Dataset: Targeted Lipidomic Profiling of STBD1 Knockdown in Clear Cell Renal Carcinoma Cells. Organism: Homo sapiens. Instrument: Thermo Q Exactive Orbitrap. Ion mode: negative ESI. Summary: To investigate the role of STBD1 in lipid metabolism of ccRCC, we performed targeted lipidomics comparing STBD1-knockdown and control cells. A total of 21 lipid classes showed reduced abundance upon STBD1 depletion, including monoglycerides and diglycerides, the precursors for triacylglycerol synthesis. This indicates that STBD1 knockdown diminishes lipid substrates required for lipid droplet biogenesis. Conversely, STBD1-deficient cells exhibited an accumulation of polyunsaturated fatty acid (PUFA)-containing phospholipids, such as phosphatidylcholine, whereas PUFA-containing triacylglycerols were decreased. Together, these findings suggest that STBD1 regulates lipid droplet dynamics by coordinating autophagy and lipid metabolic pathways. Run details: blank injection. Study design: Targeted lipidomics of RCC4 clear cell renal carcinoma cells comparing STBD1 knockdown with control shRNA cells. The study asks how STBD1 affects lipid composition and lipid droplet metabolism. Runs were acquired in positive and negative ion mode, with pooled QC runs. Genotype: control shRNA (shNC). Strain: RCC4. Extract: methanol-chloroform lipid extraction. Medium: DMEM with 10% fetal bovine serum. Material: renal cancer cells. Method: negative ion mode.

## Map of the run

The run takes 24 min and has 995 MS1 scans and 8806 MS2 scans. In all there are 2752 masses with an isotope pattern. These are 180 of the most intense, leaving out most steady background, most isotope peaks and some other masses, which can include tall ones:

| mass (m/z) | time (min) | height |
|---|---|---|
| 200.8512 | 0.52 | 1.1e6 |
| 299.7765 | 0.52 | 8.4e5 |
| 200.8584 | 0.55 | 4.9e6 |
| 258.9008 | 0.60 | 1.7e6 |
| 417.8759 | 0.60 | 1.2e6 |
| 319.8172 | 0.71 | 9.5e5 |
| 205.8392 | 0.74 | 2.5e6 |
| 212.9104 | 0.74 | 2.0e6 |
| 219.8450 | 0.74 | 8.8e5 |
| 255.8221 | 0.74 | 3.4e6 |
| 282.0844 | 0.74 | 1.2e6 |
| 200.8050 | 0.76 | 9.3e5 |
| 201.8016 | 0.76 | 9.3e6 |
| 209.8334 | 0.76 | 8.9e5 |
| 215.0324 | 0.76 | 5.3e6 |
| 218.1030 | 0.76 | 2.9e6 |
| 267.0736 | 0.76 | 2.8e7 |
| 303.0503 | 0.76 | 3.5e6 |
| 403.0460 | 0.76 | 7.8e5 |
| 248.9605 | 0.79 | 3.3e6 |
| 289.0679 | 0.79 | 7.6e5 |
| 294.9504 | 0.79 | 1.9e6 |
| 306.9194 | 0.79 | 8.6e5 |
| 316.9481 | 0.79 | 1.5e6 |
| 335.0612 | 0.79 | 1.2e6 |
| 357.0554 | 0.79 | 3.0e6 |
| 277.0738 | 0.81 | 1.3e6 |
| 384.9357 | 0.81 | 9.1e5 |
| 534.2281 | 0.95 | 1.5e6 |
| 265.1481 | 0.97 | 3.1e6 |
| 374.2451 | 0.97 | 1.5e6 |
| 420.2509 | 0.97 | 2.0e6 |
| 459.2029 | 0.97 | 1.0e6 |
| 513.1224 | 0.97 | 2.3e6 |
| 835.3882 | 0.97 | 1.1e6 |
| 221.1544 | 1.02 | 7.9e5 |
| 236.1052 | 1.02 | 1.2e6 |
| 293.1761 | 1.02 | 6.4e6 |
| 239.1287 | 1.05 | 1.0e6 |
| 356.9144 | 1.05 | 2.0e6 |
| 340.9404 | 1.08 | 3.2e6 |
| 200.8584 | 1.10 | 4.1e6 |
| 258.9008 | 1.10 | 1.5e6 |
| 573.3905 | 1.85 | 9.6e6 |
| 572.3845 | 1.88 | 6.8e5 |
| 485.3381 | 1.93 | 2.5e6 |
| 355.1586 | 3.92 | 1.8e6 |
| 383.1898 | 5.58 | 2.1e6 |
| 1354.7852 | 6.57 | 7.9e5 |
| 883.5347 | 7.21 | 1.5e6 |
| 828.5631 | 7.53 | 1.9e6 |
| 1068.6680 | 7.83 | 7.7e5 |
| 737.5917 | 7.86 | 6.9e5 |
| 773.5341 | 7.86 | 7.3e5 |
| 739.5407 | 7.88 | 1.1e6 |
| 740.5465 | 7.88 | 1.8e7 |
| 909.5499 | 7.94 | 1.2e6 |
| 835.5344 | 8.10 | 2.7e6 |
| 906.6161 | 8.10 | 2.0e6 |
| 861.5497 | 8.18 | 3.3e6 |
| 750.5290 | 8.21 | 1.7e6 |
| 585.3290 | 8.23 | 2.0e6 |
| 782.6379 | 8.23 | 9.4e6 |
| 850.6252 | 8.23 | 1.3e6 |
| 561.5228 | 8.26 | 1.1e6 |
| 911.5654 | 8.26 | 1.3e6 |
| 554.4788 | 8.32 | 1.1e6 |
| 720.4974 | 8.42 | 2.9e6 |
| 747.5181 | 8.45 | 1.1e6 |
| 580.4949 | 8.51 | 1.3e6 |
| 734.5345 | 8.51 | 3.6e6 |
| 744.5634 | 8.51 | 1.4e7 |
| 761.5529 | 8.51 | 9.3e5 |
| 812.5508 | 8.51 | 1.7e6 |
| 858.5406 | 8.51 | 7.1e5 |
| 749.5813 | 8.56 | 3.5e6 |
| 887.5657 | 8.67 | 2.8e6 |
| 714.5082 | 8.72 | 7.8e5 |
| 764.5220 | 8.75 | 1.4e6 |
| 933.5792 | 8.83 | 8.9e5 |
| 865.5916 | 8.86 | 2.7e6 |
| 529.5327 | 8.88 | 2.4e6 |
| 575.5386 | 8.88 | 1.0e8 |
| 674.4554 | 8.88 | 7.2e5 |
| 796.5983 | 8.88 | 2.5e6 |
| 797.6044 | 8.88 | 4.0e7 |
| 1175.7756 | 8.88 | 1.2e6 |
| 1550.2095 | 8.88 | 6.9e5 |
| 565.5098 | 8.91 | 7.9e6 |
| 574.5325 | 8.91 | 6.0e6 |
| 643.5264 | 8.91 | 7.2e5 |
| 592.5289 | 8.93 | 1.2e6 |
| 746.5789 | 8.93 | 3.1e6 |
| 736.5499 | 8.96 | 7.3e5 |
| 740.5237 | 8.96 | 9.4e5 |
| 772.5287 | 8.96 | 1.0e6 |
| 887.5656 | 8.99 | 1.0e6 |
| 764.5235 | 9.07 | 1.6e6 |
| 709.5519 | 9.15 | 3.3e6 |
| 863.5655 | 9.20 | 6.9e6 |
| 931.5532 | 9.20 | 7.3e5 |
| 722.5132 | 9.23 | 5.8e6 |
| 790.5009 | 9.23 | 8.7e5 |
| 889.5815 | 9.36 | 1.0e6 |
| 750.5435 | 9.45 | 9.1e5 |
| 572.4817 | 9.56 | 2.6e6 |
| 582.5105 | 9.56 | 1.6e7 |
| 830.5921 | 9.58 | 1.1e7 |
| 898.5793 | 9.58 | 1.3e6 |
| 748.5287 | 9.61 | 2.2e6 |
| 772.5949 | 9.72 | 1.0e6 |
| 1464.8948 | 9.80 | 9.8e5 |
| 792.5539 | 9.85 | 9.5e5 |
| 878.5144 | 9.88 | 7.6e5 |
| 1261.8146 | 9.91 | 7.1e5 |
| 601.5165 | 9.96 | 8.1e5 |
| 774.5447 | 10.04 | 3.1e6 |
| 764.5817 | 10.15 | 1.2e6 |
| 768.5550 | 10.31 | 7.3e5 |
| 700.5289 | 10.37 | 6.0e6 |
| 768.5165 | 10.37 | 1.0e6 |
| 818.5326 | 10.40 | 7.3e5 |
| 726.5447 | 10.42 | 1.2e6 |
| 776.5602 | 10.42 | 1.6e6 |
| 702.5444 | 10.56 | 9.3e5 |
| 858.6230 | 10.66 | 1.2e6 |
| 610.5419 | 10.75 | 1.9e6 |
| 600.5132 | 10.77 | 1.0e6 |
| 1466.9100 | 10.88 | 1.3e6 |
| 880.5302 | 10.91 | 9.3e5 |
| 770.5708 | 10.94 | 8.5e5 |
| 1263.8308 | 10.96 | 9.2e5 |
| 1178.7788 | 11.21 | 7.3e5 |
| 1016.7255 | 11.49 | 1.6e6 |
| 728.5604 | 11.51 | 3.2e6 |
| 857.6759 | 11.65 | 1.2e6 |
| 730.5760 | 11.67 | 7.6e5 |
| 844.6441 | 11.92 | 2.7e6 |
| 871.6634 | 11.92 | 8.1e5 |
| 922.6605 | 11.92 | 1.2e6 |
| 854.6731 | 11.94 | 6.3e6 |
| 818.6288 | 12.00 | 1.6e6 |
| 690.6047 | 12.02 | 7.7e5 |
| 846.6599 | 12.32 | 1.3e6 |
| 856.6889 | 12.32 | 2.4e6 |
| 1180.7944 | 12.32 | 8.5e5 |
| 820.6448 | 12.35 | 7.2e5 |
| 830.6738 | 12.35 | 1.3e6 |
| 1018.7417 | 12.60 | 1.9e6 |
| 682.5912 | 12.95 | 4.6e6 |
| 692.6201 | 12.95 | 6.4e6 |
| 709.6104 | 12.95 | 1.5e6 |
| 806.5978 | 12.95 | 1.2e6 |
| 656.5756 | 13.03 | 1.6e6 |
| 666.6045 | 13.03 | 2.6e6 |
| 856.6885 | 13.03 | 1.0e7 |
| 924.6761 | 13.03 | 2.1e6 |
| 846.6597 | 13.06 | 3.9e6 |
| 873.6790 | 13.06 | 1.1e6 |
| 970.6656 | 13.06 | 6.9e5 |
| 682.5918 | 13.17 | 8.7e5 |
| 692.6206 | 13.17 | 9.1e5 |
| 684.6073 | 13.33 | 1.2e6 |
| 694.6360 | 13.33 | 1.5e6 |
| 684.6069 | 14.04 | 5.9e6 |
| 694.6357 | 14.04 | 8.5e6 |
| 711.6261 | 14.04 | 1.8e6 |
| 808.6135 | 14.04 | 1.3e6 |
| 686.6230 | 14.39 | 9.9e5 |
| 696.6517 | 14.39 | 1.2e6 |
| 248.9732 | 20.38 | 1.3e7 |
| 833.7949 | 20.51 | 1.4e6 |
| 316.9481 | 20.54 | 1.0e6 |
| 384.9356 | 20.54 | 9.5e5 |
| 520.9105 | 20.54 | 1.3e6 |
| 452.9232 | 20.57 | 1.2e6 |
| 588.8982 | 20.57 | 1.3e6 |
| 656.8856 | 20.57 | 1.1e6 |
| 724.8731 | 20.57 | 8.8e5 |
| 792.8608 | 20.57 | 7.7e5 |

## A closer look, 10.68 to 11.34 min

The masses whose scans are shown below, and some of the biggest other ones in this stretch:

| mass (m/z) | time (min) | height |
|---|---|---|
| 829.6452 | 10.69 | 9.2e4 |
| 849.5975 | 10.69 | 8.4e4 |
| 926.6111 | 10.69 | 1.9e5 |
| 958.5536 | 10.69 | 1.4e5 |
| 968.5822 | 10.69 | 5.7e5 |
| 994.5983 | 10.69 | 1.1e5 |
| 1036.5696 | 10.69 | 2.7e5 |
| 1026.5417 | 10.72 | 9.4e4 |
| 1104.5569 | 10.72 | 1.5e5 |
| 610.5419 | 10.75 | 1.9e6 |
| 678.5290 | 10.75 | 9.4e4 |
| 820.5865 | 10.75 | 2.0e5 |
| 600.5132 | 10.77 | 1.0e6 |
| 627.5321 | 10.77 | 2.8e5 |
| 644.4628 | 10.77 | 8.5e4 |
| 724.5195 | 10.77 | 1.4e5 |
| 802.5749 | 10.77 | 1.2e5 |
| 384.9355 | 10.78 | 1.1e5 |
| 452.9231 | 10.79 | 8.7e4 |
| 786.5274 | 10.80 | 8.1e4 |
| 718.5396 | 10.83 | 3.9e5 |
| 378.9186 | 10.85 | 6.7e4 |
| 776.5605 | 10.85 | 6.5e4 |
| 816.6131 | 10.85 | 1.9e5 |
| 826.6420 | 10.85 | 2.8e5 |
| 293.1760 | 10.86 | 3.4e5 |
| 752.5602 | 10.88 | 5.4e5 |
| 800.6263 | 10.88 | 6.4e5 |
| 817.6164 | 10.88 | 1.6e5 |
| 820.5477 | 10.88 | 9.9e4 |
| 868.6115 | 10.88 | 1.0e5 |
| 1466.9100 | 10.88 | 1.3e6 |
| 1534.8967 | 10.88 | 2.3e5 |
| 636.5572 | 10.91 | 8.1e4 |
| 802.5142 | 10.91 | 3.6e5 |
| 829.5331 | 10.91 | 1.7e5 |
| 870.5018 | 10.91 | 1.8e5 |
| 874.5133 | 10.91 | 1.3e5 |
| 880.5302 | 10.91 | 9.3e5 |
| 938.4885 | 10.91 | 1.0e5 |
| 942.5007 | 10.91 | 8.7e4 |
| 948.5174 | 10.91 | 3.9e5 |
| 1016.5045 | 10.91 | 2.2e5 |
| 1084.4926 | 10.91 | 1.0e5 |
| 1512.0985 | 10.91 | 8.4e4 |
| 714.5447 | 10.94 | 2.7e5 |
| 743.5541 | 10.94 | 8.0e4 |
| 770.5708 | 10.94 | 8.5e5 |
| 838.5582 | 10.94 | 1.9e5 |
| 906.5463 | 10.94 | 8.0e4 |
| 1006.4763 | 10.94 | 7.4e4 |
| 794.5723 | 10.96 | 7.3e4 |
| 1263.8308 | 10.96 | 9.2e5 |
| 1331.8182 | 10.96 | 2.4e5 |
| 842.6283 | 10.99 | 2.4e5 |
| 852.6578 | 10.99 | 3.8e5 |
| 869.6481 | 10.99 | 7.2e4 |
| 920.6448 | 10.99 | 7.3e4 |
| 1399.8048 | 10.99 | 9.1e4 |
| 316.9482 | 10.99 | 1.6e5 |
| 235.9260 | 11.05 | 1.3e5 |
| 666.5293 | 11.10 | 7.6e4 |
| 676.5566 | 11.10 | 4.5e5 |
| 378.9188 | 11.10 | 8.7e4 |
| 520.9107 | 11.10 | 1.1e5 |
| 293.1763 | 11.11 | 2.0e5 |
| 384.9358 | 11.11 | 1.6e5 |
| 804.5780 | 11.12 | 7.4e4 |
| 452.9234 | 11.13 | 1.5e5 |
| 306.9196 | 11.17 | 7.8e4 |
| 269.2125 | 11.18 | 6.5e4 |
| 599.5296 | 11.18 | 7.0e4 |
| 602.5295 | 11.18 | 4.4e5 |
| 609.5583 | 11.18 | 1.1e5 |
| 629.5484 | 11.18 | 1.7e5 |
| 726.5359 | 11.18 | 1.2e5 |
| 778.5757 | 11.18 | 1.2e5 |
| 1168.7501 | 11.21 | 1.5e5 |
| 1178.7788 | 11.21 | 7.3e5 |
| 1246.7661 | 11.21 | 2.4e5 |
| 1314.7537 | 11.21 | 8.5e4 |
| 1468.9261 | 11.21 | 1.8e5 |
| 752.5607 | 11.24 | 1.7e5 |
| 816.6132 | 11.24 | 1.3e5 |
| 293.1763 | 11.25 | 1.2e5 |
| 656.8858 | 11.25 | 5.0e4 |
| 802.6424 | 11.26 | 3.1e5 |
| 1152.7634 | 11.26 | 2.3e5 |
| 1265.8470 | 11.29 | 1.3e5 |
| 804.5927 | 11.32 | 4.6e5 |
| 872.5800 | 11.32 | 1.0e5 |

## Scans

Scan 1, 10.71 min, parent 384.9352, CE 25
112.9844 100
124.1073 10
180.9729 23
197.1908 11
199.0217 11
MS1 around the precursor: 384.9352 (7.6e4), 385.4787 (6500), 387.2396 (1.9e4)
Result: Reads as inorganic or metal-containing ion.

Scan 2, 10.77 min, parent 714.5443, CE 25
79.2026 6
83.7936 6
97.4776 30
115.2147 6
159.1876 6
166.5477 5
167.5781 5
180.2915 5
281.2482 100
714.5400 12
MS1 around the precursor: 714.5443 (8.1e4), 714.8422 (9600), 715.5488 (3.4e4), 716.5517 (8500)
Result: Tentative composition C40H77NO7P-.
Peaks:
- 714.5400: precursor
- 281.2482: C18H33O2-

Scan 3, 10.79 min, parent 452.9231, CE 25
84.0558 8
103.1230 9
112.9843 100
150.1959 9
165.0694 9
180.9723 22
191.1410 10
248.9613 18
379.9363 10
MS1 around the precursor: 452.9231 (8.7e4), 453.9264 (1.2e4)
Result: Reads as inorganic or metal-containing ion.

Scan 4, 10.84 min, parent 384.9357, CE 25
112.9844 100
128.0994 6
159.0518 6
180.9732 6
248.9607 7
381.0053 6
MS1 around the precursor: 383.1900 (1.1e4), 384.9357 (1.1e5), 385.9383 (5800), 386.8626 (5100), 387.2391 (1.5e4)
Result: Likely salt cluster ion: C6O6F9Na2-.

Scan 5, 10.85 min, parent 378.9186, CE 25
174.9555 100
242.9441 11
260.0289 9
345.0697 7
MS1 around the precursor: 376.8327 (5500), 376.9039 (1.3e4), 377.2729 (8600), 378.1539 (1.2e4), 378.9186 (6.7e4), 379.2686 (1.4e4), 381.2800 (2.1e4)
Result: Reads as inorganic or metal-containing ion.

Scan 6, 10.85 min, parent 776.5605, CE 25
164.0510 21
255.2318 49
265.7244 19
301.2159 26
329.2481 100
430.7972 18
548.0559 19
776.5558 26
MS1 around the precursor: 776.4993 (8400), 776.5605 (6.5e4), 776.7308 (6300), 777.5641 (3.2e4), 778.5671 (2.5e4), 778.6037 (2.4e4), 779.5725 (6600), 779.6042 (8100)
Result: Likely formula C45H80NO7P ([M-H]-, ion C45H79NO7P-).

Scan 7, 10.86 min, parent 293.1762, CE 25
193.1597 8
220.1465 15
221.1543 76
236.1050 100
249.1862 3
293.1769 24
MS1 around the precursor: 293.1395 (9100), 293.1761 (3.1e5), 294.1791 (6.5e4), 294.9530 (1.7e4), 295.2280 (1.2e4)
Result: Ion formula C17H25O4-; adduct and structure open.
Peaks:
- 293.1769: precursor
- 236.1050: C13H16O4-•
- 221.1543: C14H21O2- (loss of C3H4O2)
- 220.1465: C14H20O2-•
- 193.1597: C13H21O-

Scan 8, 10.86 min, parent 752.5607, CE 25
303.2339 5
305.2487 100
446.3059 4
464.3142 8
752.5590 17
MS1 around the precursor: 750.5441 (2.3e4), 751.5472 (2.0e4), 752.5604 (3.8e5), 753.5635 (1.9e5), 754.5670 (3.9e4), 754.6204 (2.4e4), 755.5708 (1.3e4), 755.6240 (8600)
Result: Likely formula C43H80NO7P ([M-H]-, ion C43H79NO7P-). Likely class: Glycerophospholipids.
Peaks:
- 752.5590: precursor
- 464.3142: C23H47NO6P-
- 305.2487: C20H33O2-

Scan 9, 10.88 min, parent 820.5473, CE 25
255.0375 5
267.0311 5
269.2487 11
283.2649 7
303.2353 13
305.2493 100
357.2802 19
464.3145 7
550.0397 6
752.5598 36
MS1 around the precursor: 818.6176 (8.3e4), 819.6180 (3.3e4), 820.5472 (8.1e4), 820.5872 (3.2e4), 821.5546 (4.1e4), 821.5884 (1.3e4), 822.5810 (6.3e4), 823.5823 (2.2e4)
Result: Elutes with scan 8, and together they fit one molecule, C43H80NO7P, as [M-H]- there and [M-H+HCOONa]- here. Tentatively the lipid PE O-38:4 (C43H80NO7P, [M-H+HCOONa]-). This ion alone may not settle the call.
Peaks:
- 752.5598: C43H79NO7P- (loss of CHNaO2)
- 357.2802: C24H37O2-
- 305.2493: C20H33O2-
- 283.2649: C18H35O2-
- 269.2487: C17H33O2-

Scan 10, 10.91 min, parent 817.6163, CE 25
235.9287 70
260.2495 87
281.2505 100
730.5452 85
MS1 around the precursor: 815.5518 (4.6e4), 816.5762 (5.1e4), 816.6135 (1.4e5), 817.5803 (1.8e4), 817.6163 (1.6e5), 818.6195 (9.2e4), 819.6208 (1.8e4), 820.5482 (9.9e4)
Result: Tentative composition C45H87NO9P-. What was isolated is the M+1 isotope of that ion.

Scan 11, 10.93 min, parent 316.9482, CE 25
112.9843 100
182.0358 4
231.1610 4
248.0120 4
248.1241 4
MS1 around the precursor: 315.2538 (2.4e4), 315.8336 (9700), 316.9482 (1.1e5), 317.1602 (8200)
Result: Reads as inorganic or metal-containing ion. A better scan would help confirm this.

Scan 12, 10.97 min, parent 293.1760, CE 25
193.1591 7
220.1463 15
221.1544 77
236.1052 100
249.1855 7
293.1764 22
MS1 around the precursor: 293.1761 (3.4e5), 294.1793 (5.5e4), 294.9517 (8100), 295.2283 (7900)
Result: Ion formula C17H25O4-; adduct and structure open.
Peaks:
- 293.1764: precursor
- 249.1855: C16H25O2- (loss of CO2)
- 236.1052: C13H16O4-•
- 221.1544: C14H21O2- (loss of C3H4O2)
- 220.1463: C14H20O2-•
- 193.1591: C13H21O-

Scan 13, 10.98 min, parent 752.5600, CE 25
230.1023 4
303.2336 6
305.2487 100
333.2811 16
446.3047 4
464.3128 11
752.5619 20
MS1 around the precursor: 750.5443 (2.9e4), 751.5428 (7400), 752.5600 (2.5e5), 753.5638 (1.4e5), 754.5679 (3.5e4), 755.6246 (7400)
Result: Appears at about the same time as scan 9, and the two masses fit one molecule, C43H80NO7P, as [M-H+HCOONa]- there and [M-H]- here. So this ion is probably C43H79NO7P-.
Peaks:
- 752.5619: precursor
- 305.2487: C20H33O2-
- 303.2336: C20H31O2-

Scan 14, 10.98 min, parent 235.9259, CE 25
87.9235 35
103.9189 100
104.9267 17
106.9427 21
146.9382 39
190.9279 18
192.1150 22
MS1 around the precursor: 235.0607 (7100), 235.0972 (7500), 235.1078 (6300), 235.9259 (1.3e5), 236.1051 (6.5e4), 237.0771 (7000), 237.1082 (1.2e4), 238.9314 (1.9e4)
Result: Reads as inorganic or metal-containing ion.

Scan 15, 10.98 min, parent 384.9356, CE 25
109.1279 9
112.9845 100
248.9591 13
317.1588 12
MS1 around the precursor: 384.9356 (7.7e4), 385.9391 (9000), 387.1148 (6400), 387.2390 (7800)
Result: Reads as inorganic or metal-containing ion.

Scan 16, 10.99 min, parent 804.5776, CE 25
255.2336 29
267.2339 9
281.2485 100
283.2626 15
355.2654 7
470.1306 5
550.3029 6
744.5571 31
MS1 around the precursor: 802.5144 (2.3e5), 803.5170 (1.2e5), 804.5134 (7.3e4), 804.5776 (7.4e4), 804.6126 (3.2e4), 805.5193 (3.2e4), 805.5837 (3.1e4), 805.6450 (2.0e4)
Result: Lipid PC 34:1 (C42H82NO8P, [M+HCOO]-); chains and positions are not fixed.
Peaks:
- 281.2485: C18H33O2-
- 255.2336: C16H31O2-

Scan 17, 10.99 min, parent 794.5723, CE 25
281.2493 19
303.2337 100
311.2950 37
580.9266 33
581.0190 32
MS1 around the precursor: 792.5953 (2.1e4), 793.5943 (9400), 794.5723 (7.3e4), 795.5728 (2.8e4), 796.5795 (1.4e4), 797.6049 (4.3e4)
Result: Ion formula C45H81NO8P-; adduct and structure open. Likely class: Glycerophospholipids. A better scan would help confirm this.
Peaks:
- 311.2950: C20H39O2-
- 303.2337: C20H31O2-
- 281.2493: C18H33O2-

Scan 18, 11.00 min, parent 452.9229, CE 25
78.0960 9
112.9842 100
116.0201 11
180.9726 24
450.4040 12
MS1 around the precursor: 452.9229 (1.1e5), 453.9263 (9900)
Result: Reads as inorganic or metal-containing ion.

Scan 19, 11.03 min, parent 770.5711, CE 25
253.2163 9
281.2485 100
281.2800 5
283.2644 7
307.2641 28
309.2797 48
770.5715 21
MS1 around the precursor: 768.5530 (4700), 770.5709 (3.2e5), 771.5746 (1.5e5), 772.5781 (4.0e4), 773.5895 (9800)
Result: Lipid: PE 18:1_20:1 (C43H82NO8P, [M-H]-).
Peaks:
- 770.5715: precursor
- 309.2797: C20H37O2-
- 307.2641: C20H35O2-
- 283.2644: C18H35O2-
- 281.2485: C18H33O2-
- 253.2163: C16H29O2-

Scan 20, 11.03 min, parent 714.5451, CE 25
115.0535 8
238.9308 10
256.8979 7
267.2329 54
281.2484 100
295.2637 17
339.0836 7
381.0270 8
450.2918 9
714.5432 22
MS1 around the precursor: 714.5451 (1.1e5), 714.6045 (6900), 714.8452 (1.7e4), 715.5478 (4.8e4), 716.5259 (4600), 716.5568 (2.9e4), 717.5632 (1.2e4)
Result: Likely formula C40H78NO7P ([M-H]-, ion C40H77NO7P-). Likely class: Glycerophospholipids.
Peaks:
- 714.5432: precursor
- 295.2637: C19H35O2-
- 281.2484: C18H33O2-
- 267.2329: C17H31O2-

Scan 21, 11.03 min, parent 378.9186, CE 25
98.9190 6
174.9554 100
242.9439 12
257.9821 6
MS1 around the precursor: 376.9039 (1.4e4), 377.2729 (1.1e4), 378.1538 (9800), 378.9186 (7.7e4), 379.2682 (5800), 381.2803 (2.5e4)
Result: Reads as inorganic or metal-containing ion.

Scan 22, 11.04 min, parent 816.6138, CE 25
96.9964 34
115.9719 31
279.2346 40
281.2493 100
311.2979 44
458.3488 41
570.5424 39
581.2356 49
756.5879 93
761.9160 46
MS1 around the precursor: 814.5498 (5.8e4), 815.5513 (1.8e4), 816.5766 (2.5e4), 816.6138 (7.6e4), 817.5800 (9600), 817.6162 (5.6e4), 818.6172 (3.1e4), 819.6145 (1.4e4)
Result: Ion formula C45H87NO9P-; adduct and structure open. A better scan would help confirm this.

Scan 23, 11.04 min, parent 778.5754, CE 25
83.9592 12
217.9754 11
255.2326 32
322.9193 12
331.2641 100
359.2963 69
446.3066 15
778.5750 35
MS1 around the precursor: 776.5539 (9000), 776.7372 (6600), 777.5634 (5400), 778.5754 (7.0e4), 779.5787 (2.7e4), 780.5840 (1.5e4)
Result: Likely formula C45H82NO7P ([M-H]-, ion C45H81NO7P-). Likely class: Glycerophospholipids.
Peaks:
- 778.5750: precursor
- 359.2963: C24H39O2-
- 331.2641: C22H35O2-
- 255.2326: C16H31O2-

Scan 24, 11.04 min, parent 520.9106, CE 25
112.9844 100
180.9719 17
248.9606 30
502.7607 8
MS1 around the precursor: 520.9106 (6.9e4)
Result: Reads as inorganic or metal-containing ion.

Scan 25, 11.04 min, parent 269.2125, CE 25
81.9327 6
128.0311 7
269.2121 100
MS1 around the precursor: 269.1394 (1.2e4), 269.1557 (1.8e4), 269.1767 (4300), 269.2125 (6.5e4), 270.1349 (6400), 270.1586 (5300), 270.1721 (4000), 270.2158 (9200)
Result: Tentative composition C16H29O3-. A better scan would help confirm this.

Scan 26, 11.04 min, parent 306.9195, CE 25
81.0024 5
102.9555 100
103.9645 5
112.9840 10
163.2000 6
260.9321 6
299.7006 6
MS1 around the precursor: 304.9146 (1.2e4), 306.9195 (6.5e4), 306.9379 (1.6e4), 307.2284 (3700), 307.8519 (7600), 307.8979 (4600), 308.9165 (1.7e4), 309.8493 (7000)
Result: Reads as inorganic or metal-containing ion.

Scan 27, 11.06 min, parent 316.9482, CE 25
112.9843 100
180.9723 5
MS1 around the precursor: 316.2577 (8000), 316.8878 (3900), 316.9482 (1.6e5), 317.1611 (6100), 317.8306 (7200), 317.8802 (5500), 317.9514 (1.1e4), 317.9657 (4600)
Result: Reads as inorganic or metal-containing ion.

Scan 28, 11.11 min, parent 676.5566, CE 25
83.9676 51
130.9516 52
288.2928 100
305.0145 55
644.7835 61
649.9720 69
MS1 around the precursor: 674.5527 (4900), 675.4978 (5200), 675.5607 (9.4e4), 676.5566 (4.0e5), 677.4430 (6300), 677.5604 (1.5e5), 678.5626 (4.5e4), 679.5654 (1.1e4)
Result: Reads as inorganic or metal-containing ion.

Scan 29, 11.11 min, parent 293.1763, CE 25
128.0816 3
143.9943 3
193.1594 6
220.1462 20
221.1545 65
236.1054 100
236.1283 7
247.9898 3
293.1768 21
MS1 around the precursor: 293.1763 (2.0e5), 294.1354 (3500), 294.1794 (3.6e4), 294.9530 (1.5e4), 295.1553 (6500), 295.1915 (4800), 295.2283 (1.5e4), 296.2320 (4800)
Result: Ion formula C17H25O4-; adduct and structure open.
Peaks:
- 293.1768: precursor
- 236.1054: C13H16O4-•
- 221.1545: C14H21O2- (loss of C3H4O2)
- 220.1462: C14H20O2-•
- 193.1594: C13H21O-

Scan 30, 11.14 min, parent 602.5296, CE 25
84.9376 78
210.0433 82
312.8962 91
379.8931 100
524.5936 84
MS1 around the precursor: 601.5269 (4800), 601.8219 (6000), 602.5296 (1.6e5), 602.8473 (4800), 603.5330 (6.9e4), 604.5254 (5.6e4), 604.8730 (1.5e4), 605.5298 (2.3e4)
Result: Reads as inorganic or metal-containing ion.

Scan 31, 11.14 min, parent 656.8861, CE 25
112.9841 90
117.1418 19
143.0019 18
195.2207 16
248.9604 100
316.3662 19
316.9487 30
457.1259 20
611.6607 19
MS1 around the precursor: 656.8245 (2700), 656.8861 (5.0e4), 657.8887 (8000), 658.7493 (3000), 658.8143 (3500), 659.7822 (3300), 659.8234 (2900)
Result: Likely salt cluster ion: C10O10F15Na4-.

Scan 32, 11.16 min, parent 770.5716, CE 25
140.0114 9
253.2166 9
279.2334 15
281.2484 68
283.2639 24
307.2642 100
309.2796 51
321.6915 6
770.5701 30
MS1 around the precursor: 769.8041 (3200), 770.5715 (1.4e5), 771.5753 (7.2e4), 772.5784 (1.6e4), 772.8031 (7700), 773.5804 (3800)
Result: Fragments are those of a phosphatidylethanolamine. Mass fits PE 38:2, C43H82NO8P, as [M-H]-. Only the total of carbons and double bonds is known.
Peaks:
- 770.5701: precursor
- 309.2796: C20H37O2-
- 307.2642: C20H35O2-
- 283.2639: C18H35O2-
- 281.2484: C18H33O2-
- 279.2334: C18H31O2-
- 253.2166: C16H29O2-
- 140.0114: C2H7NO4P-

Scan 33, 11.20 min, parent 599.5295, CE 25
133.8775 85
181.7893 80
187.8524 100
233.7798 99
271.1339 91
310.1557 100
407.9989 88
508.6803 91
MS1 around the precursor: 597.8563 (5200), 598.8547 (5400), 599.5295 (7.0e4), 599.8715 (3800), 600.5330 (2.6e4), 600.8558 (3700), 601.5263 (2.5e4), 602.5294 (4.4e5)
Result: Reads as inorganic or metal-containing ion.

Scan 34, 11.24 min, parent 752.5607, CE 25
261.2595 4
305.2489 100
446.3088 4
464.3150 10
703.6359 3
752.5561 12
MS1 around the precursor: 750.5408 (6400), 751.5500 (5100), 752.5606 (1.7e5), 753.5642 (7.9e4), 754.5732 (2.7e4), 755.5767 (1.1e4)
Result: Likely formula C43H80NO7P ([M-H]-, ion C43H79NO7P-). Likely class: Glycerophospholipids.
Peaks:
- 752.5561: precursor
- 464.3150: C23H47NO6P-
- 305.2489: C20H33O2-

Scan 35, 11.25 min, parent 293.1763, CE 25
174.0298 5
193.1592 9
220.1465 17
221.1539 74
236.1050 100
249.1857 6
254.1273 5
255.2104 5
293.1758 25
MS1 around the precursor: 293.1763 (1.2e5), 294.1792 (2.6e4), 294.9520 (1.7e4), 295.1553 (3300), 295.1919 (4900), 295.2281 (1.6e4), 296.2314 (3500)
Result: Likely formula C17H26O4 ([M-H]-, ion C17H25O4-).
Ranked candidates for C17H26O4 [M-H]-:
- CC(C)(C)C1=CC(O)(CCC(=O)O)C=C(C(C)(C)C)C1=O 0.36
- CCOC(=O)C1=CC(O)(C(C)(C)C)C(=O)C(C(C)(C)C)=C1 0.04
- (3,5-ditert-butyl-4-hydroxyphenyl) 3-hydroxypropanoate, CC(C)(C)c1cc(OC(=O)CCO)cc(C(C)(C)C)c1O 0.04
- not listed 0.56
Peaks:
- 293.1758: precursor
- 249.1857: C16H25O2- (loss of CO2)
- 236.1050: C13H16O4-•
- 221.1539: C14H21O2- (loss of C3H4O2)
- 220.1465: C14H20O2-•
- 193.1592: C13H21O-

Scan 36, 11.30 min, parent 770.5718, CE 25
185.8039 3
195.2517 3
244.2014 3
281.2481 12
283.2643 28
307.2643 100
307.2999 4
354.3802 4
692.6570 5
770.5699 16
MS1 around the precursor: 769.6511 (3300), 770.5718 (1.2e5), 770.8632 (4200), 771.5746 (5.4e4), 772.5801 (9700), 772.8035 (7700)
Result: Likely formula C43H82NO8P ([M-H]-, ion C43H81NO8P-). Likely class: Glycerophospholipids.
Peaks:
- 770.5699: precursor
- 307.2643: C20H35O2-
- 283.2643: C18H35O2-
- 281.2481: C18H33O2-

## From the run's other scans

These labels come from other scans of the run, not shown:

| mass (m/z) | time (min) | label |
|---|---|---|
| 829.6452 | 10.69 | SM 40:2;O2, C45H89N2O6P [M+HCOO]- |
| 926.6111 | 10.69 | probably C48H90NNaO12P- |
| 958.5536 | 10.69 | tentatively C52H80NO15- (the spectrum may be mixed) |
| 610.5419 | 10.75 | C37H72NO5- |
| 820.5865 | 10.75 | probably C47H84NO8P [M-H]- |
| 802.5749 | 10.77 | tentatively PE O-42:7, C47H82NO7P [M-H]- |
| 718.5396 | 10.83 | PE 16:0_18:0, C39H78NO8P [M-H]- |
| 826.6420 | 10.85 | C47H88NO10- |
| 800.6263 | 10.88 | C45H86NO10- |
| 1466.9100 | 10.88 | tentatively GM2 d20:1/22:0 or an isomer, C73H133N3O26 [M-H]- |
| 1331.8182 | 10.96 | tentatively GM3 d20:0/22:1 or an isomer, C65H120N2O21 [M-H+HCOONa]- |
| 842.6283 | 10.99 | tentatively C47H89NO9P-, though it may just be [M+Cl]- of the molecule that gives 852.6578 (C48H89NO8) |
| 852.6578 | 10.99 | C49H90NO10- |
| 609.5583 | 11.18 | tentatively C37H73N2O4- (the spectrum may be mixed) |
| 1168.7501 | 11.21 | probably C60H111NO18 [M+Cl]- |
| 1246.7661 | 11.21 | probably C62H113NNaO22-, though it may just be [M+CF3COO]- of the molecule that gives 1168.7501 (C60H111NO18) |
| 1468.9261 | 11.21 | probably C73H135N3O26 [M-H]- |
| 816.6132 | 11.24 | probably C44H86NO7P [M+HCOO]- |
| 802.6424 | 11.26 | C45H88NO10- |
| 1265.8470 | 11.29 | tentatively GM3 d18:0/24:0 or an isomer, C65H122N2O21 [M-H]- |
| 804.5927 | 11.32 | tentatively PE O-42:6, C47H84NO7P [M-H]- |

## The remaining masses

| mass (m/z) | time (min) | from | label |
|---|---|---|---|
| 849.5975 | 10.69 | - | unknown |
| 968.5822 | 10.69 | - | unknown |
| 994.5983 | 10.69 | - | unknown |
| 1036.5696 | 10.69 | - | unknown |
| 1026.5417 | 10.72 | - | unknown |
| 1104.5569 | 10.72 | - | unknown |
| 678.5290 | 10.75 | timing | probably [M+HCOO+HCOONa]- of the molecule that gives 610.5419 (C36H71NO3) |
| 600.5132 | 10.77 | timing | probably [M+Cl]- of the molecule that gives 610.5419 (C36H71NO3) |
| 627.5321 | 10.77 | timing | probably [M+NO3]- of the molecule that gives 610.5419 (C36H71NO3) |
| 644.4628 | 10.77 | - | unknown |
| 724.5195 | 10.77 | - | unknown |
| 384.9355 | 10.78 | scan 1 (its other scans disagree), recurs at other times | probably an inorganic or metal-containing ion (perhaps background, or a peak's tail) |
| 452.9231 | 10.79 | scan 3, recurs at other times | probably an inorganic or metal-containing ion (perhaps background, or a peak's tail) |
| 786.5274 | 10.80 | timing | probably [M-H+HCOONa]- of the molecule that gives 718.5396 (PE 16:0_18:0) |
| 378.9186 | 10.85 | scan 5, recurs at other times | probably an inorganic or metal-containing ion (perhaps background, or a peak's tail) |
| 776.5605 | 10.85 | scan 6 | probably C45H80NO7P [M-H]- |
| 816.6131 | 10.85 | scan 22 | probably C45H87NO9P- |
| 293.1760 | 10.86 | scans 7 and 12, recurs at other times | C17H25O4- (perhaps background, or a peak's tail) |
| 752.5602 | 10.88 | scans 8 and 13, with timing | probably [M-H]- of the molecule that gives 820.5477 (tentatively PE O-38:4) |
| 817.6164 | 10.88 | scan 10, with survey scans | probably an isotope peak of 816.6131 |
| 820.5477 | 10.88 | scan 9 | tentatively PE O-38:4, C43H80NO7P [M-H+HCOONa]- |
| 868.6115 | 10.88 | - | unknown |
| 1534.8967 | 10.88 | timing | probably [M-H+HCOONa]- of the molecule that gives 1466.9100 (tentatively GM2 d20:1/22:0 or an isomer) |
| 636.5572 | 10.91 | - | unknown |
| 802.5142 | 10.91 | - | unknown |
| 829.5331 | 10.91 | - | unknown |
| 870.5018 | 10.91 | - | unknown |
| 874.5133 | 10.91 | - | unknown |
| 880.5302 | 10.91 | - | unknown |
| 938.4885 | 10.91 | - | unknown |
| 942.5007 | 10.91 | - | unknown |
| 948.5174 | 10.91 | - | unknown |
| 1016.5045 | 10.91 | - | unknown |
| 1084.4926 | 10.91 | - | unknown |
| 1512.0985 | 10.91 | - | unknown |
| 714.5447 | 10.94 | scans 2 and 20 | probably C40H78NO7P [M-H]- |
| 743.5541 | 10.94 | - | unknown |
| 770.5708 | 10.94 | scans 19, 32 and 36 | PE 18:1_20:1, C43H82NO8P [M-H]- |
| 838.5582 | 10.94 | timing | probably [M-H+HCOONa]- of the molecule that gives 770.5708 (PE 18:1_20:1) |
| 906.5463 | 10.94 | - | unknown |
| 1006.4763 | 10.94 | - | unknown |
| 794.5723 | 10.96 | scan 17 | probably C45H81NO8P- |
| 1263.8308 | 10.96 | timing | probably [M-H]- of the molecule that gives 1331.8182 (tentatively GM3 d20:0/22:1 or an isomer) |
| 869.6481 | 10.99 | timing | probably [M+NO3]- of the molecule that gives 852.6578 (C48H89NO8) |
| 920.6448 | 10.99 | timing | probably [M+HCOO+HCOONa]- of the molecule that gives 852.6578 (C48H89NO8) |
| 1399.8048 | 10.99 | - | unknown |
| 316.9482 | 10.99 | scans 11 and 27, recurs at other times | probably an inorganic or metal-containing ion (perhaps background, or a peak's tail) |
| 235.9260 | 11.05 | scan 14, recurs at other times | probably an inorganic or metal-containing ion (perhaps background, or a peak's tail) |
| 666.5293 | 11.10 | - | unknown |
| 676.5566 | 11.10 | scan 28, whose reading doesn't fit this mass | unknown |
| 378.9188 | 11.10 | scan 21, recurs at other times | probably an inorganic or metal-containing ion (perhaps background, or a peak's tail) |
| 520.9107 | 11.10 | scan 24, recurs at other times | probably an inorganic or metal-containing ion (perhaps background, or a peak's tail) |
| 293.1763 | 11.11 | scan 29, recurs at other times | C17H25O4- (perhaps background, or a peak's tail) |
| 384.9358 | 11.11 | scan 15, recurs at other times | probably an inorganic or metal-containing ion (perhaps background, or a peak's tail) |
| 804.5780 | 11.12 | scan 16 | PC 34:1, C42H82NO8P [M+HCOO]- |
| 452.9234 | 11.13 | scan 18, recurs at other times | probably an inorganic or metal-containing ion (perhaps background, or a peak's tail) |
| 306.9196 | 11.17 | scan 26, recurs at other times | probably an inorganic or metal-containing ion (perhaps background, or a peak's tail) |
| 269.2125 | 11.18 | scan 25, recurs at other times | tentatively C16H29O3- (perhaps background, or a peak's tail) |
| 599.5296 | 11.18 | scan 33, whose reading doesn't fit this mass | unknown |
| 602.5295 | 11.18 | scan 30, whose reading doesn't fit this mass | unknown |
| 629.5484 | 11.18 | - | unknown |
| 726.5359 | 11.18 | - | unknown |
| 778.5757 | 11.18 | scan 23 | probably C45H82NO7P [M-H]- |
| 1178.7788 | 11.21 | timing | probably [M+HCOO]- of the molecule that gives 1168.7501 (C60H111NO18) |
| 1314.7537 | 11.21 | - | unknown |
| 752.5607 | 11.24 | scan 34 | probably C43H80NO7P [M-H]- |
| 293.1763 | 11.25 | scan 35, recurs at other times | probably C17H26O4 [M-H]- (perhaps background, or a peak's tail) |
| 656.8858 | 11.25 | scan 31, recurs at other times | probably a salt cluster ion (perhaps background, or a peak's tail) |
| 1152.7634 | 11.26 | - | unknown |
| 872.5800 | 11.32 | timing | probably [M-H+HCOONa]- of the molecule that gives 804.5927 (tentatively PE O-42:6) |

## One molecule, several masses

- At 10.75 min, 4 masses probably come from one molecule, C36H71NO3: 610.5419 [M+HCOO]-, 600.5132 [M+Cl]-, 627.5321 [M+NO3]- and 678.5290 [M+HCOO+HCOONa]-.
- At 10.83 min, 2 masses probably come from one molecule, PE 16:0_18:0 (C39H78NO8P): 718.5396 [M-H]- and 786.5274 [M-H+HCOONa]-.
- At 10.88 min, 2 masses probably come from one molecule, tentatively PE O-38:4 (C43H80NO7P): 820.5477 [M-H+HCOONa]- and 752.5602 [M-H]-.
- At 10.88 min, 2 masses probably come from one molecule, tentatively GM2 d20:1/22:0 or an isomer (C73H133N3O26): 1466.9100 [M-H]- and 1534.8967 [M-H+HCOONa]-.
- At 10.94 min, 2 masses probably come from one molecule, PE 18:1_20:1 (C43H82NO8P): 770.5708 [M-H]- and 838.5582 [M-H+HCOONa]-.
- At 10.96 min, 2 masses probably come from one molecule, tentatively GM3 d20:0/22:1 or an isomer (C65H120N2O21): 1331.8182 [M-H+HCOONa]- and 1263.8308 [M-H]-.
- At 10.99 min, 3 masses probably come from one molecule, C48H89NO8: 852.6578 [M+HCOO]-, 869.6481 [M+NO3]- and 920.6448 [M+HCOO+HCOONa]-.
- At 11.21 min, 2 masses probably come from one molecule, C60H111NO18: 1168.7501 [M+Cl]- and 1178.7788 [M+HCOO]-.
- At 11.32 min, 2 masses probably come from one molecule, tentatively PE O-42:6 (C47H84NO7P): 804.5927 [M-H]- and 872.5800 [M-H+HCOONa]-.